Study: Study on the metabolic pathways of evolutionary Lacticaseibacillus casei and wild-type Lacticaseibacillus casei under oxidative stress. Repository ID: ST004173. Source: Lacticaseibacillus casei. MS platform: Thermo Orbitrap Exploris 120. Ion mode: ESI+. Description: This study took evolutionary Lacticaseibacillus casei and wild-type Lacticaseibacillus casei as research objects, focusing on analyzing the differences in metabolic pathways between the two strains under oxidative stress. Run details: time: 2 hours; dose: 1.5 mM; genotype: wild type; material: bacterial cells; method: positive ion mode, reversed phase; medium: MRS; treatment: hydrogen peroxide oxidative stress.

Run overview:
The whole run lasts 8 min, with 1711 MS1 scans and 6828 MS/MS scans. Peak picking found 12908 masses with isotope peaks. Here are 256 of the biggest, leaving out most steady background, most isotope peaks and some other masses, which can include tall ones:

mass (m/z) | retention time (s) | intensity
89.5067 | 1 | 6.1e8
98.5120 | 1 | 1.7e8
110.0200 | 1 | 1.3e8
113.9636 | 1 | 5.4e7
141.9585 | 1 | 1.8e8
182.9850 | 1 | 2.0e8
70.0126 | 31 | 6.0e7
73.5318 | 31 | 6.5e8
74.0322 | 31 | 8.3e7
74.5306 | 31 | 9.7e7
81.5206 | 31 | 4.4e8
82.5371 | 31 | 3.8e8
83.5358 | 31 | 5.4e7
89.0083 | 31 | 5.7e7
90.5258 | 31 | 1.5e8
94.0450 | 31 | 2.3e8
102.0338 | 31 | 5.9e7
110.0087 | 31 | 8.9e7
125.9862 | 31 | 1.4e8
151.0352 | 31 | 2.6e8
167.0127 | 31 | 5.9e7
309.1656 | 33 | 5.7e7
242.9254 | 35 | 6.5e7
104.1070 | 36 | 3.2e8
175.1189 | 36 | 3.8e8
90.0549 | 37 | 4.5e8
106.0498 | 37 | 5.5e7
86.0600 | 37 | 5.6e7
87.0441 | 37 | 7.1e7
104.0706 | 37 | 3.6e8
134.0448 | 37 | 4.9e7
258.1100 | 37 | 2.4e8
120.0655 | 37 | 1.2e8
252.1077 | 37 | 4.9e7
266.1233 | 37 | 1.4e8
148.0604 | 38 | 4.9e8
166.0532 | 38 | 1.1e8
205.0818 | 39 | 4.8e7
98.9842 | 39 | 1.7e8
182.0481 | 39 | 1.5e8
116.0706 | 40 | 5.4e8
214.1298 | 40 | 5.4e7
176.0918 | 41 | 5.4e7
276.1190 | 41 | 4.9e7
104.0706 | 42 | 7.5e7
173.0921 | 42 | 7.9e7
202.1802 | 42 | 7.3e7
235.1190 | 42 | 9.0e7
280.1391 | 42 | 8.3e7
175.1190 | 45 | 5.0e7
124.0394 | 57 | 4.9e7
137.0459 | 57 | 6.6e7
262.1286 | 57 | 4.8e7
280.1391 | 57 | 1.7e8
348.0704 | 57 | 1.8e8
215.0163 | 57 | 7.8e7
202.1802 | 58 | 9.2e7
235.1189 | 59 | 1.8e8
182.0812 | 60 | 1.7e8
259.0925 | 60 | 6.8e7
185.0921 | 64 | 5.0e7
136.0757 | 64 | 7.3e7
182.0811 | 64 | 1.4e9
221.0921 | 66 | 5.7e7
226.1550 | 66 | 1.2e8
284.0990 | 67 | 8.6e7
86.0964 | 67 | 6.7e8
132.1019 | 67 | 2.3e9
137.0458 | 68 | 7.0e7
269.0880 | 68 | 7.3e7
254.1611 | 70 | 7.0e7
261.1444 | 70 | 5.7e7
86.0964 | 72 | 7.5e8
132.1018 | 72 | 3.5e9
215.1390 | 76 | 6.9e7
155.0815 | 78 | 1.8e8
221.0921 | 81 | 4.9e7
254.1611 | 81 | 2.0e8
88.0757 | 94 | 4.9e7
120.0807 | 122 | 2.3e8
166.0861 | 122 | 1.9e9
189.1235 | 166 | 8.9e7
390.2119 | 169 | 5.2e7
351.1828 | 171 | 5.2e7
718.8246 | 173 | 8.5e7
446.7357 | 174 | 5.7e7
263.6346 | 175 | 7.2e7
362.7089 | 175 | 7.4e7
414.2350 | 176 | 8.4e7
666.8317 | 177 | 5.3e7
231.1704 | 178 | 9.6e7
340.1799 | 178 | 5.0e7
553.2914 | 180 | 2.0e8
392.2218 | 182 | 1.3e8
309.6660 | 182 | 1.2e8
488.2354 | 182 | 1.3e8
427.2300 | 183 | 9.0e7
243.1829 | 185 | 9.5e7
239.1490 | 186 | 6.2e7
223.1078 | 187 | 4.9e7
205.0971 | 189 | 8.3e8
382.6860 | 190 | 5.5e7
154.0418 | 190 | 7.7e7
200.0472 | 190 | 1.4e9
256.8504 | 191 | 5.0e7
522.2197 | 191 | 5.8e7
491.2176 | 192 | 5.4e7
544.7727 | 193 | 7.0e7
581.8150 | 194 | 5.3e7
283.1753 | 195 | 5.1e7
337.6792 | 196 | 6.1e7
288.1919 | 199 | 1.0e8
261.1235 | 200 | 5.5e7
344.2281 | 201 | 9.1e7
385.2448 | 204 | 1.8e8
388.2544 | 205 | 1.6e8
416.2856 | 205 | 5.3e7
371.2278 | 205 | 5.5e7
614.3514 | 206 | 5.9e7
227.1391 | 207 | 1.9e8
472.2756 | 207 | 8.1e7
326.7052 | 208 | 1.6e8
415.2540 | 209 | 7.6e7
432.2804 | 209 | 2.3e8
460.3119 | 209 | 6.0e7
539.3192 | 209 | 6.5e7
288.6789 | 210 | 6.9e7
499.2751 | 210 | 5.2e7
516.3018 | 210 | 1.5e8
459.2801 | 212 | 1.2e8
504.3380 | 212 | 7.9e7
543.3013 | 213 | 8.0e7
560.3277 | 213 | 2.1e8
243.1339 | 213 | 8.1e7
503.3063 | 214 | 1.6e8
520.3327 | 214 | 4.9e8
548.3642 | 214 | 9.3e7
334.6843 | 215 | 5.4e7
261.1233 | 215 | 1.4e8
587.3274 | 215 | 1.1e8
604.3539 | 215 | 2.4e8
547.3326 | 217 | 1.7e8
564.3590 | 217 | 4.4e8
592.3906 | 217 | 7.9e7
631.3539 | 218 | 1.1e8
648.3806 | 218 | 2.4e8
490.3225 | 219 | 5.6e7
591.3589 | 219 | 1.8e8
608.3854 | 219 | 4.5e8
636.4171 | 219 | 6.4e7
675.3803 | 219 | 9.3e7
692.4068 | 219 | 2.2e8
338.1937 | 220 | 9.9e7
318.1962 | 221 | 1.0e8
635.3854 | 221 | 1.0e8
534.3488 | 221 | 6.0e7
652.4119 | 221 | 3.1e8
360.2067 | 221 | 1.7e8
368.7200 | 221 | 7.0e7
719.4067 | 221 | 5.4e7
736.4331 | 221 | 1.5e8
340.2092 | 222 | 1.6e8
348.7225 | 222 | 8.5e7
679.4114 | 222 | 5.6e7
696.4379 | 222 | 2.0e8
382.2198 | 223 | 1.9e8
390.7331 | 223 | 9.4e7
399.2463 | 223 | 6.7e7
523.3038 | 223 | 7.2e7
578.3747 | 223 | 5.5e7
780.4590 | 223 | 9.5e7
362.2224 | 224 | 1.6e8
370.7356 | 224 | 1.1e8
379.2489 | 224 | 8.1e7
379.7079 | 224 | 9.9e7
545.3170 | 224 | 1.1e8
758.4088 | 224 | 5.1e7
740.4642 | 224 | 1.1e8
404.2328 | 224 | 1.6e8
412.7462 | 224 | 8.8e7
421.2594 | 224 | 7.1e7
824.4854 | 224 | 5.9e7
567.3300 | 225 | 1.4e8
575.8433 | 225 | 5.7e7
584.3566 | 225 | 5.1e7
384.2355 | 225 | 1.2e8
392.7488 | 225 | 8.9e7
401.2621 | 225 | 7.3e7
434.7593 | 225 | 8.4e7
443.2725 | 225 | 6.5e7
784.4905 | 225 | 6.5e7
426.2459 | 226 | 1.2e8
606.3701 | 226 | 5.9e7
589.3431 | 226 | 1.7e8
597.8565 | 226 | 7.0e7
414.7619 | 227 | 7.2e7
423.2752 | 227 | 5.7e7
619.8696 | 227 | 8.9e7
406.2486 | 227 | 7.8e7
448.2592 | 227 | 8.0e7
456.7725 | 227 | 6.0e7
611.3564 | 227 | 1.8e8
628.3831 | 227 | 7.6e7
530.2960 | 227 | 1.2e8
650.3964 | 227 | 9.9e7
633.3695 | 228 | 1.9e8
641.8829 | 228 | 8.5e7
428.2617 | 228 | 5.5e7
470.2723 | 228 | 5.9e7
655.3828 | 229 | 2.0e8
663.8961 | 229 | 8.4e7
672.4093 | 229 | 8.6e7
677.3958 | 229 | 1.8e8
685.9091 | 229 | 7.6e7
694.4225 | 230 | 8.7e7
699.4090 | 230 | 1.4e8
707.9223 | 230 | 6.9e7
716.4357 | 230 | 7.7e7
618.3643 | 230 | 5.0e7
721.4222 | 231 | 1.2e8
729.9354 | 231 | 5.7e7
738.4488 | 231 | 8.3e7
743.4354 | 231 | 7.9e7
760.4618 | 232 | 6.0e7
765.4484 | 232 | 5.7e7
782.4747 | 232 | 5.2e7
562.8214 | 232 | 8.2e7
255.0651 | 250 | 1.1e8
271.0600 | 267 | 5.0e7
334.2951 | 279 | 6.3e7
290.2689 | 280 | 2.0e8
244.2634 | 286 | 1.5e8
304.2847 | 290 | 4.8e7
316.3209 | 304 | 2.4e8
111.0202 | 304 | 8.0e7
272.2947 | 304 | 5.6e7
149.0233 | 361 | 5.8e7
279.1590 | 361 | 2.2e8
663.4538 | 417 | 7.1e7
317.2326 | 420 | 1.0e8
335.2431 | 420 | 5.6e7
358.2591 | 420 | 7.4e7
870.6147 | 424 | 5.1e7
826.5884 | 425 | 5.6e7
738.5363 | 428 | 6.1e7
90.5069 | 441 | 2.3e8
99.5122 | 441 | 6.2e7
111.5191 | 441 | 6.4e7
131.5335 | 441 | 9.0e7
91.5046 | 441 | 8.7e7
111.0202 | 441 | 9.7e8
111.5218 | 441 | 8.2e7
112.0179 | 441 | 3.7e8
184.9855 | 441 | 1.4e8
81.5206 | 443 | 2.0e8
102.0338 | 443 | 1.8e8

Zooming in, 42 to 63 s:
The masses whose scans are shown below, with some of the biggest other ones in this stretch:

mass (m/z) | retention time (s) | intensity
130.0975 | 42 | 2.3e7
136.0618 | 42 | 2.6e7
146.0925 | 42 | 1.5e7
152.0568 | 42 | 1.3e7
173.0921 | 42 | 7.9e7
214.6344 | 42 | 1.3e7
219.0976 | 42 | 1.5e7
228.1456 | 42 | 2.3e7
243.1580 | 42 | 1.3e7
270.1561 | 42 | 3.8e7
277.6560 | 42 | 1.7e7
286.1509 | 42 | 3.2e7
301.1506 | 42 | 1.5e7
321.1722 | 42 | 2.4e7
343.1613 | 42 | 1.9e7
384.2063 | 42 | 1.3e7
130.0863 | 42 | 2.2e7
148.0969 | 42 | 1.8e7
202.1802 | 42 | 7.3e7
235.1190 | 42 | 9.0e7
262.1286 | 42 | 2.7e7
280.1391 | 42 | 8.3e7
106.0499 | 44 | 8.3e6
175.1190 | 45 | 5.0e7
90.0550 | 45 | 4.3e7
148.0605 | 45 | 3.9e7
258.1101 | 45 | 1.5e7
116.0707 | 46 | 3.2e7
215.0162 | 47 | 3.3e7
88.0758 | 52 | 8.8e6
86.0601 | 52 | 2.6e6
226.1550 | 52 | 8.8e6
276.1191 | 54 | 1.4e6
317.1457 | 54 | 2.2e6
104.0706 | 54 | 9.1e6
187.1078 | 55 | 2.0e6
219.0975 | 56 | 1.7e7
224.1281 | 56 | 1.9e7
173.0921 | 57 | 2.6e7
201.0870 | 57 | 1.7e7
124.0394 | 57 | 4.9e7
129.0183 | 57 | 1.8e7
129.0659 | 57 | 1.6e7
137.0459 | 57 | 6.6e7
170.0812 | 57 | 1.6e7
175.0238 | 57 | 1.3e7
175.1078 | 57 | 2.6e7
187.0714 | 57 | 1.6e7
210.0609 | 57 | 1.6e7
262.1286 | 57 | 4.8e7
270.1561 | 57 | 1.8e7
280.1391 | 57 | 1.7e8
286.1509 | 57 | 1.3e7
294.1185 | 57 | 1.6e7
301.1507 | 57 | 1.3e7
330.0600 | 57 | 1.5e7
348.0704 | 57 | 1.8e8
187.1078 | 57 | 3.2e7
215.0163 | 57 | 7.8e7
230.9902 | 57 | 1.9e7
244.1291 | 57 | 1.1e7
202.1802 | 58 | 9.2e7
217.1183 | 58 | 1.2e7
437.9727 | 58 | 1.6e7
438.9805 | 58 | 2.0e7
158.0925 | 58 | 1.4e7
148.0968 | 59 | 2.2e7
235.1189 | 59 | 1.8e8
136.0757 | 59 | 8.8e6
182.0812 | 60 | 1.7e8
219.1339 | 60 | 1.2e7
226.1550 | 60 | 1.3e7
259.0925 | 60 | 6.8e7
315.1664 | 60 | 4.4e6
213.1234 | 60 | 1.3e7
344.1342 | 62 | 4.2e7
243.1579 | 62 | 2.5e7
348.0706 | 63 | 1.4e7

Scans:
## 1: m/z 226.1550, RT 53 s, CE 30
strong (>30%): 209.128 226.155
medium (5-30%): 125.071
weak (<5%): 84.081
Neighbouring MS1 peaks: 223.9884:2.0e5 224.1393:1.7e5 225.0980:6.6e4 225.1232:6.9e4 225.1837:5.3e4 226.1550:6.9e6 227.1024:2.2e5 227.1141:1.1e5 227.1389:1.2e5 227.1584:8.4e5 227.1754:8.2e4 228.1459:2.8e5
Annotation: C11H20N3O2+; most likely C11H19N3O2 as [M+H]+. No structure assigned. Confidence 0.98.
Peaks: m/z 125.071 C6H9N2O+ | m/z 209.128 C11H17N2O2+ (NH3 lost) | m/z 226.155 C11H20N3O2+ (precursor)
Structure candidates for C11H19N3O2 [M+H]+, most likely first: NCCCCC1NC(=O)C2CCCN2C1=O: 40% | none of these: 60%

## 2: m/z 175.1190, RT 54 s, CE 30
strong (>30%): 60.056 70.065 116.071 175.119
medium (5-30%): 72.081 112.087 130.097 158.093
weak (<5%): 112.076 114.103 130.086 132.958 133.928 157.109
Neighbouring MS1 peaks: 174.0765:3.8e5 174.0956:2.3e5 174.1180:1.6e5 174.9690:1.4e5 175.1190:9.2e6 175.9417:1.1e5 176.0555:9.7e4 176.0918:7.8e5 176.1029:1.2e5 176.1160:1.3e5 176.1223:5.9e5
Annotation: Arginine, C6H14N4O2, [M+H]+, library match (level 2). SMILES N=C(N)NCCCC(N)C(=O)O.
Peaks: m/z 70.065 C4H8N+ | m/z 72.081 C4H10N+ | m/z 112.087 C5H10N3+ (CH5NO2 lost) | m/z 114.103 C5H12N3+ (CH3NO2 lost) | m/z 116.071 C5H10NO2+ (piece *CCCC(N)C(=O)O) | m/z 130.097 C5H12N3O+ (CH3NO lost) | m/z 157.109 C6H13N4O+ (H2O lost) | m/z 158.093 C6H12N3O2+ (NH3 lost) | m/z 175.119 C6H15N4O2+ (precursor)

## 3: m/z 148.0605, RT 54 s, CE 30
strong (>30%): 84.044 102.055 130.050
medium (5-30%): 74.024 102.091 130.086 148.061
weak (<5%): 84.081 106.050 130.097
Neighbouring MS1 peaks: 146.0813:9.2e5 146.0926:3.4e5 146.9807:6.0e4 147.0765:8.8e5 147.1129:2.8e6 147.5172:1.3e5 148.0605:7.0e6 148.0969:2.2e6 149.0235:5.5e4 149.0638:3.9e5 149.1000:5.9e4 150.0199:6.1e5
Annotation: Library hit: glutamic acid; C5H9NO4; [M+H]+; NC(CCC(=O)O)C(=O)O.
Peaks: m/z 84.044 C4H6NO+ (CH2O2 + H2O lost) | m/z 102.055 C4H8NO2+ (CH2O2 lost) | m/z 130.050 C5H8NO3+ (H2O lost) | m/z 148.061 C5H10NO4+ (precursor)

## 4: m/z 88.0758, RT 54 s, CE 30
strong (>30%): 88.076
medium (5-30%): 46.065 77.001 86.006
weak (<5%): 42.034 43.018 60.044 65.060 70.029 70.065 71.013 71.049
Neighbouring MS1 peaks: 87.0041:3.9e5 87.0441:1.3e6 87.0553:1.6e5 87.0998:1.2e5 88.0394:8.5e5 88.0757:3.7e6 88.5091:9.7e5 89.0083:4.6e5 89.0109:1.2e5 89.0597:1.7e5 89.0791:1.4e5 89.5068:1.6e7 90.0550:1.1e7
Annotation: Ion formula C4H10NO+; adduct and structure open. May be an in-source fragment. Confidence 1.00.
Peaks: m/z 42.034 C2H4N+ (C2H6O lost) | m/z 43.018 C2H3O+ (C2H7N lost) | m/z 46.065 C2H8N+ (C2H2O lost) | m/z 60.044 C2H6NO+ (C2H4 lost) | m/z 70.065 C4H8N+ (H2O lost) | m/z 71.049 C4H7O+ (NH3 lost) | m/z 88.076 C4H10NO+ (precursor)

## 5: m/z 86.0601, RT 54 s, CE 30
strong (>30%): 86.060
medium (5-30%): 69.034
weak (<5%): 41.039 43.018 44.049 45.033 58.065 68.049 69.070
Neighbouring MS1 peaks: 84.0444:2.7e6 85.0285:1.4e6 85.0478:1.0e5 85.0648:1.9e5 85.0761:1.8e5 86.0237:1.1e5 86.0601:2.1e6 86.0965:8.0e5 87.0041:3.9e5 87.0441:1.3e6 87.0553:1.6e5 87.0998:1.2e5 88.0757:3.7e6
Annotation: Ion formula C4H8NO+; adduct and structure open. Confidence 1.00.
Peaks: m/z 41.039 C3H5+ (CH3NO lost) | m/z 44.049 C2H6N+ (C2H2O lost) | m/z 58.065 C3H8N+ (CO lost) | m/z 68.049 C4H6N+ (H2O lost) | m/z 69.034 C4H5O+ (NH3 lost) | m/z 86.060 C4H8NO+ (precursor)

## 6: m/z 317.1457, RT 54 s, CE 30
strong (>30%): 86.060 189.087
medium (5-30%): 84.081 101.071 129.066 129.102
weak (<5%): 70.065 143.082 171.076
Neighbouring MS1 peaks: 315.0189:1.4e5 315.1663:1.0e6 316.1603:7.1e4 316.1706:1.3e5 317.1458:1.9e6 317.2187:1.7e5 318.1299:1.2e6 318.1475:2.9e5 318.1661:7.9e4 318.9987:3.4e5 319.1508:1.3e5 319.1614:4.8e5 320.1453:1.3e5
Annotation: C12H21N4O6+; most likely C12H20N4O6 as [M+H]+. No structure assigned. Confidence 1.00. Likely class: Carboxylic acids and derivatives.
Peaks: m/z 84.081 C5H10N+ | m/z 86.060 C4H8NO+ | m/z 101.071 C4H9N2O+ | m/z 129.066 C5H9N2O2+ | m/z 129.102 C6H13N2O+ | m/z 171.076 C7H11N2O3+ | m/z 189.087 C7H13N2O4+
Structure candidates for C12H20N4O6 [M+H]+, most likely first: CC(NC(=O)CN)C(=O)N1CC(O)CC1C(=O)NCC(=O)O (in silico): 16% | none of these: 84%

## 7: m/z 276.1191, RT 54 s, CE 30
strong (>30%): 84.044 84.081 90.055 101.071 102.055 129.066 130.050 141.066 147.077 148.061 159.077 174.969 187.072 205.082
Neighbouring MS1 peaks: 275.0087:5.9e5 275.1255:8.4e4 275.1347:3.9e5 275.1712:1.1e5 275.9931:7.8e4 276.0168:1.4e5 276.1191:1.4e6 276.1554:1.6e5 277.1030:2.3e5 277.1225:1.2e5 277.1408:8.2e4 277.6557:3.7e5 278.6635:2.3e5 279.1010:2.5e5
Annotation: Ion formula C10H18N3O6+; adduct and structure open. Confidence 1.00.
Peaks: m/z 84.044 C4H6NO+ | m/z 84.081 C5H10N+ | m/z 90.055 C3H8NO2+ | m/z 101.071 C4H9N2O+ | m/z 102.055 C4H8NO2+ | m/z 129.066 C5H9N2O2+ | m/z 130.050 C5H8NO3+ | m/z 141.066 C6H9N2O2+ | m/z 147.077 C5H11N2O3+ | m/z 148.061 C5H10NO4+ | m/z 159.077 C6H11N2O3+ | m/z 187.072 C7H11N2O4+ (C3H7NO2 lost) | m/z 205.082 C7H13N2O5+ (C3H5NO lost)

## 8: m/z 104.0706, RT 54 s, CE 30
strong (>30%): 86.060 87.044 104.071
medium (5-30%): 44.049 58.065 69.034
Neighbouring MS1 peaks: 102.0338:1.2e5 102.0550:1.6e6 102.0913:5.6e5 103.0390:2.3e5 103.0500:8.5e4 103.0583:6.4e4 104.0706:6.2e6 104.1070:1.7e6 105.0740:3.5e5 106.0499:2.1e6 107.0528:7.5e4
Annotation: Putatively gamma-Aminobutyric acid (C4H9NO2, [M+H]+): NCCCC(=O)O Alternative with the same formula: 3-aminoisobutanoic acid (CC(CN)C(=O)O).
Peaks: m/z 58.065 C3H8N+ (CH2O2 lost) | m/z 69.034 C4H5O+ (H2O + NH3 lost) | m/z 86.060 C4H8NO+ (H2O lost) | m/z 87.044 C4H7O2+ (NH3 lost) | m/z 104.071 C4H10NO2+ (precursor)

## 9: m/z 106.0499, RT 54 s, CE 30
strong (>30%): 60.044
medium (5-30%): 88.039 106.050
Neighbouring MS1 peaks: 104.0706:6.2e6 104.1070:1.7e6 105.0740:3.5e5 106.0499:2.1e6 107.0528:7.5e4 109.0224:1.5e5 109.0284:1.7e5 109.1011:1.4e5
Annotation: C3H7NO3, seen as [M+H]+; assigned to SERINE, NC(CO)C(=O)O. Confidence 0.92.
Peaks: m/z 60.044 C2H6NO+ (CH2O2 lost) | m/z 88.039 C3H6NO2+ (H2O lost) | m/z 106.050 C3H8NO3+ (precursor)
Structure candidates for C3H7NO3 [M+H]+, most likely first: SERINE, NC(CO)C(=O)O: 92% | none of these: 8%

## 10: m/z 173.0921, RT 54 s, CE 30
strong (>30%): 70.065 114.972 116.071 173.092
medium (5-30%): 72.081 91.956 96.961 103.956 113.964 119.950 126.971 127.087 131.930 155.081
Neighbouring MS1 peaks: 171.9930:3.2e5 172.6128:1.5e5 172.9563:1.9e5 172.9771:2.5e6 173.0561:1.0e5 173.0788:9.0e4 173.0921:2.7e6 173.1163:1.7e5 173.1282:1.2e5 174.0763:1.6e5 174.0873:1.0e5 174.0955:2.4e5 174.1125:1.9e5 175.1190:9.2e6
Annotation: Ion formula C7H13N2O3+; adduct and structure open. May be an in-source fragment. Confidence 0.94.
Peaks: m/z 70.065 C4H8N+ | m/z 72.081 C4H10N+ | m/z 116.071 C5H10NO2+ (C2H3NO lost) | m/z 127.087 C6H11N2O+ (CH2O2 lost) | m/z 155.081 C7H11N2O2+ (H2O lost) | m/z 173.092 C7H13N2O3+ (precursor)

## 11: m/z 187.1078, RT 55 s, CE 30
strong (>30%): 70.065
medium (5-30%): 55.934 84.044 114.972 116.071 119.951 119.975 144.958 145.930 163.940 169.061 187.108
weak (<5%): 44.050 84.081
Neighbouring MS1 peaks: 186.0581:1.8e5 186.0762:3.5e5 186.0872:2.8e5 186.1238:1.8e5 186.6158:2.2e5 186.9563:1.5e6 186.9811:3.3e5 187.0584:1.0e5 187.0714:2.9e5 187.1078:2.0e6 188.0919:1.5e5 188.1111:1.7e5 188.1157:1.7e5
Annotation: C8H15N2O3+; most likely C8H14N2O3 as [M+H]+. No structure assigned. Confidence 0.97.
Peaks: m/z 44.050 C2H6N+ | m/z 70.065 C4H8N+ | m/z 84.044 C4H6NO+ | m/z 84.081 C5H10N+ | m/z 116.071 C5H10NO2+ (C3H5NO lost) | m/z 187.108 C8H15N2O3+ (precursor)
Structure candidates for C8H14N2O3 [M+H]+, most likely first: Alanyl-proline, CC(N)C(=O)N1CCCC1C(=O)O: 19% | H-pro-ala-oh, CC(NC(=O)C1CCCN1)C(=O)O: 6% | none of these: 75%

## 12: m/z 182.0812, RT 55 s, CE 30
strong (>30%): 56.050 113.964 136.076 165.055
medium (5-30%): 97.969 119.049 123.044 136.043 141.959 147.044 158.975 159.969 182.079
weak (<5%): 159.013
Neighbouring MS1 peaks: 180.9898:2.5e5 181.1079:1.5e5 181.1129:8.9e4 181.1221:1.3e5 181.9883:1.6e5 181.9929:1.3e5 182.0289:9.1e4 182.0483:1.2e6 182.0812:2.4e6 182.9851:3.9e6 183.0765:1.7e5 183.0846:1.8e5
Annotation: Ion formula C9H12NO3+; adduct and structure open. May be an in-source fragment. Confidence 1.00.
Peaks: m/z 56.050 C3H6N+ | m/z 119.049 C8H7O+ (CH5NO2 lost) | m/z 123.044 C7H7O2+ (C2H5NO lost) | m/z 136.076 C8H10NO+ (CH2O2 lost) | m/z 147.044 C9H7O2+ (H2O + NH3 lost) | m/z 165.055 C9H9O3+ (NH3 lost) | m/z 182.079 C9H12NO3+ (precursor)

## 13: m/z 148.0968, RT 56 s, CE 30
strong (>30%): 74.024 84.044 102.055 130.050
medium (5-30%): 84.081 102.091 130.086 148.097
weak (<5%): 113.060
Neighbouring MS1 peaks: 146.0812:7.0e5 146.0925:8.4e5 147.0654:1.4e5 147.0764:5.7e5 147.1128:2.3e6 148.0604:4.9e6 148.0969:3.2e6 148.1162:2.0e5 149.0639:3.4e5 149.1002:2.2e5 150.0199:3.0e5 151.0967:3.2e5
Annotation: Ion formula C6H14NO3+; adduct and structure open. Confidence 1.00. Likely class: Carboxylic acids and derivatives.
Peaks: m/z 74.024 C2H4NO2+ (C4H10O lost) | m/z 84.044 C4H6NO+ | m/z 84.081 C5H10N+ (CH2O2 + H2O lost) | m/z 102.055 C4H8NO2+ (C2H6O lost) | m/z 102.091 C5H12NO+ (CH2O2 lost) | m/z 130.086 C6H12NO2+ (H2O lost) | m/z 148.097 C6H14NO3+ (precursor)

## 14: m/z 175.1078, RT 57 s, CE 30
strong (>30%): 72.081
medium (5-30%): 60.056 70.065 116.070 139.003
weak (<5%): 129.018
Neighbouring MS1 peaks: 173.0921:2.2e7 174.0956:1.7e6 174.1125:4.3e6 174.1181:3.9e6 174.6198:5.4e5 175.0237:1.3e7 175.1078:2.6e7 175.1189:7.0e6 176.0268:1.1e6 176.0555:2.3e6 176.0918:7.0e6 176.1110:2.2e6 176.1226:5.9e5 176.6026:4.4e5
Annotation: C7H15N2O3+; most likely C7H14N2O3 as [M+H]+. No structure assigned. Confidence 0.98.
Peaks: m/z 70.065 C4H8N+ | m/z 72.081 C4H10N+ | m/z 116.070 C5H10NO2+ (C2H5NO lost)
Structure candidates for C7H14N2O3 [M+H]+, most likely first: val-gly, CC(C)C(N)C(=O)NCC(=O)O: 27% | Gly-Val, CC(C)C(NC(=O)CN)C(=O)O: 14% | none of these: 59%

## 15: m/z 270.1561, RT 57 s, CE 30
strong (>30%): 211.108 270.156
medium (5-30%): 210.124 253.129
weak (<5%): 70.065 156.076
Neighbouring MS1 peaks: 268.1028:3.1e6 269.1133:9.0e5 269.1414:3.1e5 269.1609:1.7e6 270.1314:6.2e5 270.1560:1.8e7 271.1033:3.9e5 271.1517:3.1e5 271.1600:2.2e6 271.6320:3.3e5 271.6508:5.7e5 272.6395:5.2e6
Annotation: C11H20N5O3+; most likely C11H19N5O3 as [M+H]+. No structure assigned. Confidence 0.97. Likely class: Carboxylic acids and derivatives.
Peaks: m/z 210.124 C10H16N3O2+ (CH4N2O lost) | m/z 211.108 C10H15N2O3+ (CH5N3 lost) | m/z 253.129 C11H17N4O3+ (NH3 lost) | m/z 270.156 C11H20N5O3+ (precursor)

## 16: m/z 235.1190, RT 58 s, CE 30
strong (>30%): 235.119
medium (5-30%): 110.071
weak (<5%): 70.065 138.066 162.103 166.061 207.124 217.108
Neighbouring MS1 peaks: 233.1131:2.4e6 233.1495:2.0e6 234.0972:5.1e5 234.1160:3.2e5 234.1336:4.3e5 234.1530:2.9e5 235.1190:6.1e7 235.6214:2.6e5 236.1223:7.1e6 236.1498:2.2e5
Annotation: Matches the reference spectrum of Cyclo(his-pro). Formula C11H14N4O2, ion [M+H]+, structure C1(=O)C(Cc2cnc[nH]2)NC(=O)C2CCCN12.
Peaks: m/z 70.065 C4H8N+ pyrrolinium (proline/pyrrolidine immonium) | m/z 110.071 C5H8N3+ histidine immonium | m/z 138.066 C6H8N3O+ (C5H7NO lost) | m/z 162.103 C9H12N3+ (C2H3NO2 lost) | m/z 166.061 C7H8N3O2+ (C4H7N lost) | m/z 207.124 C10H15N4O+ (CO lost) | m/z 217.108 C11H13N4O+ (H2O lost) | m/z 235.119 C11H15N4O2+ (precursor)

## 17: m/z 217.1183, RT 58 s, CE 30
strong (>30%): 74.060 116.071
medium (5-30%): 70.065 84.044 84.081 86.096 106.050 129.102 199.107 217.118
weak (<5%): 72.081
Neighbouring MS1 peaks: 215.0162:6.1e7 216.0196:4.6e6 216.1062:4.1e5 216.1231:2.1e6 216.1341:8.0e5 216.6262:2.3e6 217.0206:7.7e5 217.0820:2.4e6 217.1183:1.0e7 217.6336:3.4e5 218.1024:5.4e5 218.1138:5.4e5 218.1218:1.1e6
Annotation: Neutral formula C9H16N2O4 ([M+H]+); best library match H-thr-pro-oh, SMILES CC(O)C(N)C(=O)N1CCCC1C(=O)O.
Peaks: m/z 70.065 C4H8N+ pyrrolinium (proline/pyrrolidine immonium) | m/z 72.081 C4H10N+ | m/z 74.060 C3H8NO+ | m/z 84.044 C4H6NO+ | m/z 84.081 C5H10N+ | m/z 86.096 C5H12N+ | m/z 116.071 C5H10NO2+ (piece *N1CCCC1C(=O)O) | m/z 129.102 C6H13N2O+ (C3H4O3 lost) | m/z 199.107 C9H15N2O3+ (H2O lost) | m/z 217.118 C9H17N2O4+ (precursor)

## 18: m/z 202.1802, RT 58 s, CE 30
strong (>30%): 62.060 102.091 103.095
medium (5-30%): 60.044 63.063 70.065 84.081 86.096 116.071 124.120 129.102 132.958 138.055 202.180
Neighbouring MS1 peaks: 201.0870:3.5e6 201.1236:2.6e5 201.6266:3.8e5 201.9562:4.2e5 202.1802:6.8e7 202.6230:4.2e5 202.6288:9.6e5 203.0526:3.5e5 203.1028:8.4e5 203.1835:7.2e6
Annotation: Ion formula C11H24NO2+; adduct and structure open. Confidence 0.99.
Peaks: m/z 60.044 C2H6NO+ | m/z 62.060 C2H8NO+ | m/z 70.065 C4H8N+ | m/z 84.081 C5H10N+ | m/z 86.096 C5H12N+ | m/z 102.091 C5H12NO+ | m/z 116.071 C5H10NO2+ (C6H14 lost) | m/z 202.180 C11H24NO2+ (precursor)

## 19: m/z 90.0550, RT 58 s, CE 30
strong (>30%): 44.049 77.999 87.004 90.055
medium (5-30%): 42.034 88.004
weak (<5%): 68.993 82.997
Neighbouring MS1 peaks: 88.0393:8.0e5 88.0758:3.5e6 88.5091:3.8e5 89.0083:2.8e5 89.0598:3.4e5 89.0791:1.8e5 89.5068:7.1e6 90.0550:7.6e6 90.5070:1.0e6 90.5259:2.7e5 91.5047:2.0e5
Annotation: Ion formula C3H8NO2+; adduct and structure open. Confidence 0.99. Likely class: Carboxylic acids and derivatives. May be an in-source fragment.
Peaks: m/z 42.034 C2H4N+ (CH4O2 lost) | m/z 44.049 C2H6N+ (CH2O2 lost) | m/z 90.055 C3H8NO2+ (precursor)

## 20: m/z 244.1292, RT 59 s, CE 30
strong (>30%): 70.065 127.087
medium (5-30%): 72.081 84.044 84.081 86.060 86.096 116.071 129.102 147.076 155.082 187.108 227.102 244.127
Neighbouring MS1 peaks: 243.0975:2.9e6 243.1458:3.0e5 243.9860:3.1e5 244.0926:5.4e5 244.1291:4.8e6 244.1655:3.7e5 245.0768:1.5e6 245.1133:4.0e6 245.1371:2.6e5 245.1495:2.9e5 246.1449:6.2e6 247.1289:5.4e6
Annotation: Ion formula C10H18N3O4+; adduct and structure open. May be an in-source fragment. Confidence 1.00.
Peaks: m/z 70.065 C4H8N+ | m/z 72.081 C4H10N+ | m/z 84.044 C4H6NO+ | m/z 84.081 C5H10N+ | m/z 86.060 C4H8NO+ | m/z 86.096 C5H12N+ | m/z 116.071 C5H10NO2+ | m/z 127.087 C6H11N2O+ | m/z 129.102 C6H13N2O+ | m/z 147.076 C5H11N2O3+ (C5H7NO lost) | m/z 155.082 C7H11N2O2+ (C3H7NO2 lost) | m/z 187.108 C8H15N2O3+ (C2H3NO lost) | m/z 227.102 C10H15N2O4+ (NH3 lost) | m/z 244.127 C10H18N3O4+ (precursor)

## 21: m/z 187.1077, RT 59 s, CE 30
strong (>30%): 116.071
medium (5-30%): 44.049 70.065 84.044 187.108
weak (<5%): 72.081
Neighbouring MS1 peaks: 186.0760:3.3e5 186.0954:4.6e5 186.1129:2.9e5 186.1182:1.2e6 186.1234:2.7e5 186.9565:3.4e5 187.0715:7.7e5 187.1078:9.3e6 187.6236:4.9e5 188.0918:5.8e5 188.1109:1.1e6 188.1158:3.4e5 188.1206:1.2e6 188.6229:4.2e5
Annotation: Ion formula C8H15N2O3+; adduct and structure open. May be an in-source fragment. Confidence 1.00.
Peaks: m/z 44.049 C2H6N+ | m/z 70.065 C4H8N+ | m/z 84.044 C4H6NO+ | m/z 116.071 C5H10NO2+ (C3H5NO lost) | m/z 187.108 C8H15N2O3+ (precursor)

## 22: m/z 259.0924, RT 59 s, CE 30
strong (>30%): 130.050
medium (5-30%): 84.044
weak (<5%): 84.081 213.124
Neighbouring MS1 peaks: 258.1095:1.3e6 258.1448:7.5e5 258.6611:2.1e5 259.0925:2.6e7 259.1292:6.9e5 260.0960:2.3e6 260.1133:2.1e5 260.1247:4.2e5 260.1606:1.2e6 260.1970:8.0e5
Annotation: Ion formula C10H15N2O6+; adduct and structure open. Confidence 1.00. Likely class: Carboxylic acids and derivatives.
Peaks: m/z 84.044 C4H6NO+ | m/z 84.081 C5H10N+ | m/z 130.050 C5H8NO3+

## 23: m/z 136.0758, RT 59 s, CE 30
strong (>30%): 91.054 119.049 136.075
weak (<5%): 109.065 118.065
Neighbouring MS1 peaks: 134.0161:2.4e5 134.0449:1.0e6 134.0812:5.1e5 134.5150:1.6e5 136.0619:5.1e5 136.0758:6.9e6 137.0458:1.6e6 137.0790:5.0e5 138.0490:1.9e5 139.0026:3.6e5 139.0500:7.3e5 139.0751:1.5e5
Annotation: Ion formula C8H10NO+; adduct and structure open. May be an in-source fragment. Confidence 1.00.
Peaks: m/z 91.054 C7H7+ (CH3NO lost) | m/z 118.065 C8H8N+ (H2O lost) | m/z 119.049 C8H7O+ (NH3 lost) | m/z 136.075 C8H10NO+ (precursor)

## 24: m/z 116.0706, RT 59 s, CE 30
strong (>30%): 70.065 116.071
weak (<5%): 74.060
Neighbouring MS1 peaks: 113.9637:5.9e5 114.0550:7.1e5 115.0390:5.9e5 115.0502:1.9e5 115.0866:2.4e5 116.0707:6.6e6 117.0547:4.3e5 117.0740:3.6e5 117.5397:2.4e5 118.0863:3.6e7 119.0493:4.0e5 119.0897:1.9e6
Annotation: Comes out with scan 2, which has this ion among its fragments, so it may be a piece broken off in the ion source. Without that clue: Ion formula C5H10NO2+; adduct and structure open. May be an in-source fragment. Confidence 1.00.
Peaks: m/z 70.065 C4H8N+ (CH2O2 lost) | m/z 116.071 C5H10NO2+ (precursor)

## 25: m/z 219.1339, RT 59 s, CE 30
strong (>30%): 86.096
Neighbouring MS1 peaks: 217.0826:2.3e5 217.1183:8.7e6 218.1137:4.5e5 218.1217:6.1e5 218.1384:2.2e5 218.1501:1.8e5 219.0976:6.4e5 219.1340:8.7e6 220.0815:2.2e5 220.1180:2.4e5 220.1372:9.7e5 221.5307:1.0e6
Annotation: Ion formula C9H19N2O4+; adduct and structure open. Confidence 1.00.
Peaks: m/z 86.096 C5H12N+

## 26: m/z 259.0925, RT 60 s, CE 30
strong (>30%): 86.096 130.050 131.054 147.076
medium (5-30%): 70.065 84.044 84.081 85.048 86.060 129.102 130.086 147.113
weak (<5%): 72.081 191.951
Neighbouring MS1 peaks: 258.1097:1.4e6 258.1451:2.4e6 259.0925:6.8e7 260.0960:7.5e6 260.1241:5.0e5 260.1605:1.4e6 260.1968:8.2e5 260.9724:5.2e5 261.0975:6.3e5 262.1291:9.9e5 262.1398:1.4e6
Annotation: Ion formula C10H15N2O6+; adduct and structure open. Confidence 1.00. Likely class: Carboxylic acids and derivatives.
Peaks: m/z 70.065 C4H8N+ | m/z 72.081 C4H10N+ | m/z 84.044 C4H6NO+ | m/z 84.081 C5H10N+ | m/z 86.060 C4H8NO+ | m/z 86.096 C5H12N+ | m/z 129.102 C6H13N2O+ | m/z 130.050 C5H8NO3+ | m/z 130.086 C6H12NO2+ | m/z 147.076 C5H11N2O3+

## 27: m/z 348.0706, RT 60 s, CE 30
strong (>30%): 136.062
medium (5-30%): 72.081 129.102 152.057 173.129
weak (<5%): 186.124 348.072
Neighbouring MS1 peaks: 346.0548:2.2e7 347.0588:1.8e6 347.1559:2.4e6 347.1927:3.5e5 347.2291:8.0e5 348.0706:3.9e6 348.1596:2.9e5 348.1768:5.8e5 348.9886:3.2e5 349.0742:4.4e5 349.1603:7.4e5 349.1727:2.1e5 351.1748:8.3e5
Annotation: Tentative: 3'-AMP (C10H14N5O7P, [M+H]+), Nc1ncnc2c1ncn2C1OC(CO)C(OP(=O)(O)O)C1O, or a close isomer.
Peaks: m/z 136.062 C5H6N5+ | m/z 348.072 C10H15N5O7P+ (precursor)

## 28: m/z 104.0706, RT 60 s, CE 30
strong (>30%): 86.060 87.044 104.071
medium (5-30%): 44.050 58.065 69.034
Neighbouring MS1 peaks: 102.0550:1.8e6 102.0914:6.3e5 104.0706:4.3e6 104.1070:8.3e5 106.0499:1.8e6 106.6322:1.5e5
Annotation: Ion formula C4H10NO2+; adduct and structure open. May be an in-source fragment. Confidence 1.00.
Peaks: m/z 44.050 C2H6N+ (C2H4O2 lost) | m/z 58.065 C3H8N+ (CH2O2 lost) | m/z 69.034 C4H5O+ (H2O + NH3 lost) | m/z 86.060 C4H8NO+ (H2O lost) | m/z 87.044 C4H7O2+ (NH3 lost) | m/z 104.071 C4H10NO2+ (precursor)

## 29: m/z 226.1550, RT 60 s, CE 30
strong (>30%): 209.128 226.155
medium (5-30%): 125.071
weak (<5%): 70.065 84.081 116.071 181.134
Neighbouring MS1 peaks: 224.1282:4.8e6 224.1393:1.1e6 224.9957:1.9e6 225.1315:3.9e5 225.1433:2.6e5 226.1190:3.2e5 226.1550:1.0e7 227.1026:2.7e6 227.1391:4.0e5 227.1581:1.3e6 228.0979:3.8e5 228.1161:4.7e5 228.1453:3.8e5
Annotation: C11H20N3O2+; most likely C11H19N3O2 as [M+H]+. No structure assigned. Confidence 0.97. Likely class: Carboxylic acids and derivatives.
Peaks: m/z 116.071 C5H10NO2+ | m/z 125.071 C6H9N2O+ | m/z 209.128 C11H17N2O2+ (NH3 lost) | m/z 226.155 C11H20N3O2+ (precursor)
Structure candidates for C11H19N3O2 [M+H]+, most likely first: NCCCCC1NC(=O)C2CCCN2C1=O: 40% | none of these: 60%

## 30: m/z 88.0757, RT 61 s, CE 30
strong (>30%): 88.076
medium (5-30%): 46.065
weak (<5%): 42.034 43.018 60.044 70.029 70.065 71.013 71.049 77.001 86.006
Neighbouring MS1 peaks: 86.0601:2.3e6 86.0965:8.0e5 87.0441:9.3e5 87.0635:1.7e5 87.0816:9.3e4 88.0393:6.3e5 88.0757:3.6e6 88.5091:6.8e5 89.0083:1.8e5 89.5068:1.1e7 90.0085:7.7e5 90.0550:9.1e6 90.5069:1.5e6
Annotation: Ion formula C4H10NO+; adduct and structure open. May be an in-source fragment. Confidence 1.00.
Peaks: m/z 42.034 C2H4N+ (C2H6O lost) | m/z 43.018 C2H3O+ (C2H7N lost) | m/z 46.065 C2H8N+ (C2H2O lost) | m/z 60.044 C2H6NO+ (C2H4 lost) | m/z 70.065 C4H8N+ (H2O lost) | m/z 71.049 C4H7O+ (NH3 lost) | m/z 88.076 C4H10NO+ (precursor)

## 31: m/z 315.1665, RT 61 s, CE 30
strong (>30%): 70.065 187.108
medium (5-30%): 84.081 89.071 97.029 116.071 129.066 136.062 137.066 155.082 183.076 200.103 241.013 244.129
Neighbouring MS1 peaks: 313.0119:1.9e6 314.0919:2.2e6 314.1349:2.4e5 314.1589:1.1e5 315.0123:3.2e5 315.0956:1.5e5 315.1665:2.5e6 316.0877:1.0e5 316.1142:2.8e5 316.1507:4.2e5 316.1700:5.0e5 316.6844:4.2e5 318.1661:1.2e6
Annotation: C13H23N4O5+; most likely C13H22N4O5 as [M+H]+. No structure assigned. Confidence 0.99.
Peaks: m/z 70.065 C4H8N+ | m/z 84.081 C5H10N+ | m/z 89.071 C3H9N2O+ | m/z 97.029 C5H5O2+ | m/z 116.071 C5H10NO2+ | m/z 129.066 C5H9N2O2+ | m/z 155.082 C7H11N2O2+ | m/z 183.076 C8H11N2O3+ | m/z 187.108 C8H15N2O3+ | m/z 200.103 C8H14N3O3+ | m/z 244.129 C10H18N3O4+ (C3H5NO lost)

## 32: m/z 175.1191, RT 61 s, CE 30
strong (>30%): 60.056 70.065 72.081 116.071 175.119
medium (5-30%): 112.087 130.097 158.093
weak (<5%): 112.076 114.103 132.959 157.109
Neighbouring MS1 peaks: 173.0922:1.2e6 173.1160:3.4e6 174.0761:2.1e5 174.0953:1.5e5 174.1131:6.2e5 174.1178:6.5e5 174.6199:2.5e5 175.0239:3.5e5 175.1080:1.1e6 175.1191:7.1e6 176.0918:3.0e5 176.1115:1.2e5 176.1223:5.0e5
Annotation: [M+H]+, C6H14N4O2, N=C(N)NCCCC(N)C(=O)O, Arginine [level 2].
Peaks: m/z 70.065 C4H8N+ | m/z 72.081 C4H10N+ | m/z 112.087 C5H10N3+ (CH5NO2 lost) | m/z 114.103 C5H12N3+ (CH3NO2 lost) | m/z 116.071 C5H10NO2+ (piece *CCCC(N)C(=O)O) | m/z 130.097 C5H12N3O+ (CH3NO lost) | m/z 157.109 C6H13N4O+ (H2O lost) | m/z 158.093 C6H12N3O2+ (NH3 lost) | m/z 175.119 C6H15N4O2+ (precursor)

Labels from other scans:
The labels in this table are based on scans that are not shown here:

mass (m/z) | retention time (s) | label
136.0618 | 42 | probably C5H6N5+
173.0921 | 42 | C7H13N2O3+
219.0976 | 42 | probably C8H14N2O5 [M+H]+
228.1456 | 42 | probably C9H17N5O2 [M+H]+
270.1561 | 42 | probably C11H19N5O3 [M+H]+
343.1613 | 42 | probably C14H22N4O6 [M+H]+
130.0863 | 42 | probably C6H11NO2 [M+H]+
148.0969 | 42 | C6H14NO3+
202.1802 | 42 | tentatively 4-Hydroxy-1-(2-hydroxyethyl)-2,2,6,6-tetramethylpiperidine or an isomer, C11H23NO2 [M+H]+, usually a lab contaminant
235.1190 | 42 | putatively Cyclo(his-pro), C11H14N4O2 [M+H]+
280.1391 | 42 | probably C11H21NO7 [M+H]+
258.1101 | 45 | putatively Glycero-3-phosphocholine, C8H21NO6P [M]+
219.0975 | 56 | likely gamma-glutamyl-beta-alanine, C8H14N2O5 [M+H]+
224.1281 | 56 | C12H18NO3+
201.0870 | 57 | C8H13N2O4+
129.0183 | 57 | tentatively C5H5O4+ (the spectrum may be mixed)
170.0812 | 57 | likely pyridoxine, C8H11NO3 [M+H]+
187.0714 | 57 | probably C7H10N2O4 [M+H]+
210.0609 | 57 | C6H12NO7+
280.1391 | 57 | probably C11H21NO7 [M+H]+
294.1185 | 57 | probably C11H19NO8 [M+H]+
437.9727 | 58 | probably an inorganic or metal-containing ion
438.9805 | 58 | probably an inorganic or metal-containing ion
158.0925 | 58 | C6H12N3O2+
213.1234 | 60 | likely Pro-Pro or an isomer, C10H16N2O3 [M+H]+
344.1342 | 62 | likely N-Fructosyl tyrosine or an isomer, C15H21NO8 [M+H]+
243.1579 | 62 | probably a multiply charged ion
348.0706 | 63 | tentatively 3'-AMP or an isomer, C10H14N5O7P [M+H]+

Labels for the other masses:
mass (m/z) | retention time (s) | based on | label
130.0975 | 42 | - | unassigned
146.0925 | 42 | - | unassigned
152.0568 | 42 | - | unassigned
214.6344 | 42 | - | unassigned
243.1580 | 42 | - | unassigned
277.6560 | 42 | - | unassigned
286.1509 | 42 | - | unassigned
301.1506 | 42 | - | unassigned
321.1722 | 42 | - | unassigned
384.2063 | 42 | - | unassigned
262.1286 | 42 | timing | probably [M+H-H2O]+ of the molecule that gives 280.1391 (C11H21NO7)
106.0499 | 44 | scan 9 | SERINE, C3H7NO3 [M+H]+
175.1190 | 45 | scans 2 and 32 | putatively Arginine, C6H14N4O2 [M+H]+
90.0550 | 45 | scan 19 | C3H8NO2+
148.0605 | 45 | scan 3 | putatively glutamic acid, C5H9NO4 [M+H]+
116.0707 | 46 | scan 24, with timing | C5H10NO2+, probably an in-source fragment of the molecule that gives 175.1190 (putatively Arginine)
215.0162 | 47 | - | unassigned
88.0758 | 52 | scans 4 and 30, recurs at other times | C4H10NO+ (perhaps background, or a peak's tail)
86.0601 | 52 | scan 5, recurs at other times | C4H8NO+ (perhaps background, or a peak's tail)
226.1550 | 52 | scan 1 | probably C11H19N3O2 [M+H]+
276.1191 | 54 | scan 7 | C10H18N3O6+
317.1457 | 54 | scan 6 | probably C12H20N4O6 [M+H]+
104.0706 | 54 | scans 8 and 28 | putatively gamma-Aminobutyric acid or an isomer, C4H9NO2 [M+H]+
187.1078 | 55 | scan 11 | probably C8H14N2O3 [M+H]+
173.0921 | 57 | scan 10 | probably C7H13N2O3+
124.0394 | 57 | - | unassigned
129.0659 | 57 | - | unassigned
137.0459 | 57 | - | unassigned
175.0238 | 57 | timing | probably [M+H-H2O]+ of the molecule that gives 210.0609 (C6H8O7)
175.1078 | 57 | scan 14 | probably C7H14N2O3 [M+H]+
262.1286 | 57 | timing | probably [M+H-H2O]+ of the molecule that gives 280.1391 (C11H21NO7)
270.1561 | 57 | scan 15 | probably C11H19N5O3 [M+H]+
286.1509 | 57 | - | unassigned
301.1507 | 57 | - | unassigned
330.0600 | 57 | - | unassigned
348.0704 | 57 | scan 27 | tentatively 3'-AMP or an isomer, C10H14N5O7P [M+H]+
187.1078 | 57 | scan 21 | C8H15N2O3+
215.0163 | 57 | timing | probably [M+Na]+ of the molecule that gives 210.0609 (C6H8O7)
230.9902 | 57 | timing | probably [M+K]+ of the molecule that gives 210.0609 (C6H8O7)
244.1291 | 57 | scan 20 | C10H18N3O4+
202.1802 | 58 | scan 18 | C11H24NO2+
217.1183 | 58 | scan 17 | putatively H-thr-pro-oh, C9H16N2O4 [M+H]+
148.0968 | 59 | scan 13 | C6H14NO3+
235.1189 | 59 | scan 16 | putatively Cyclo(his-pro), C11H14N4O2 [M+H]+
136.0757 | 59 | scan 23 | C8H10NO+
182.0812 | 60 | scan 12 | C9H12NO3+
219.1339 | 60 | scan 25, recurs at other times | C9H19N2O4+ (perhaps background, or a peak's tail)
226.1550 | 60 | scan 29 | probably C11H19N3O2 [M+H]+
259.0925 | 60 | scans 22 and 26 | C10H15N2O6+
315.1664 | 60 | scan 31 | probably C13H22N4O5 [M+H]+

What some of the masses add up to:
- At 42 s, 2 masses probably come from one molecule, C11H21NO7: 280.1391 [M+H]+ and 262.1286 [M+H-H2O]+.
- At 45 s, 2 masses probably come from one molecule, putatively Arginine (C6H14N4O2): 175.1190 [M+H]+ and 116.0707 fragment.
- At 57 s, 2 masses probably come from one molecule, C11H21NO7: 280.1391 [M+H]+ and 262.1286 [M+H-H2O]+.
- At 57 s, 4 masses probably come from one molecule, C6H8O7: 210.0609 [M+NH4]+, 215.0163 [M+Na]+, 230.9902 [M+K]+ and 175.0238 [M+H-H2O]+.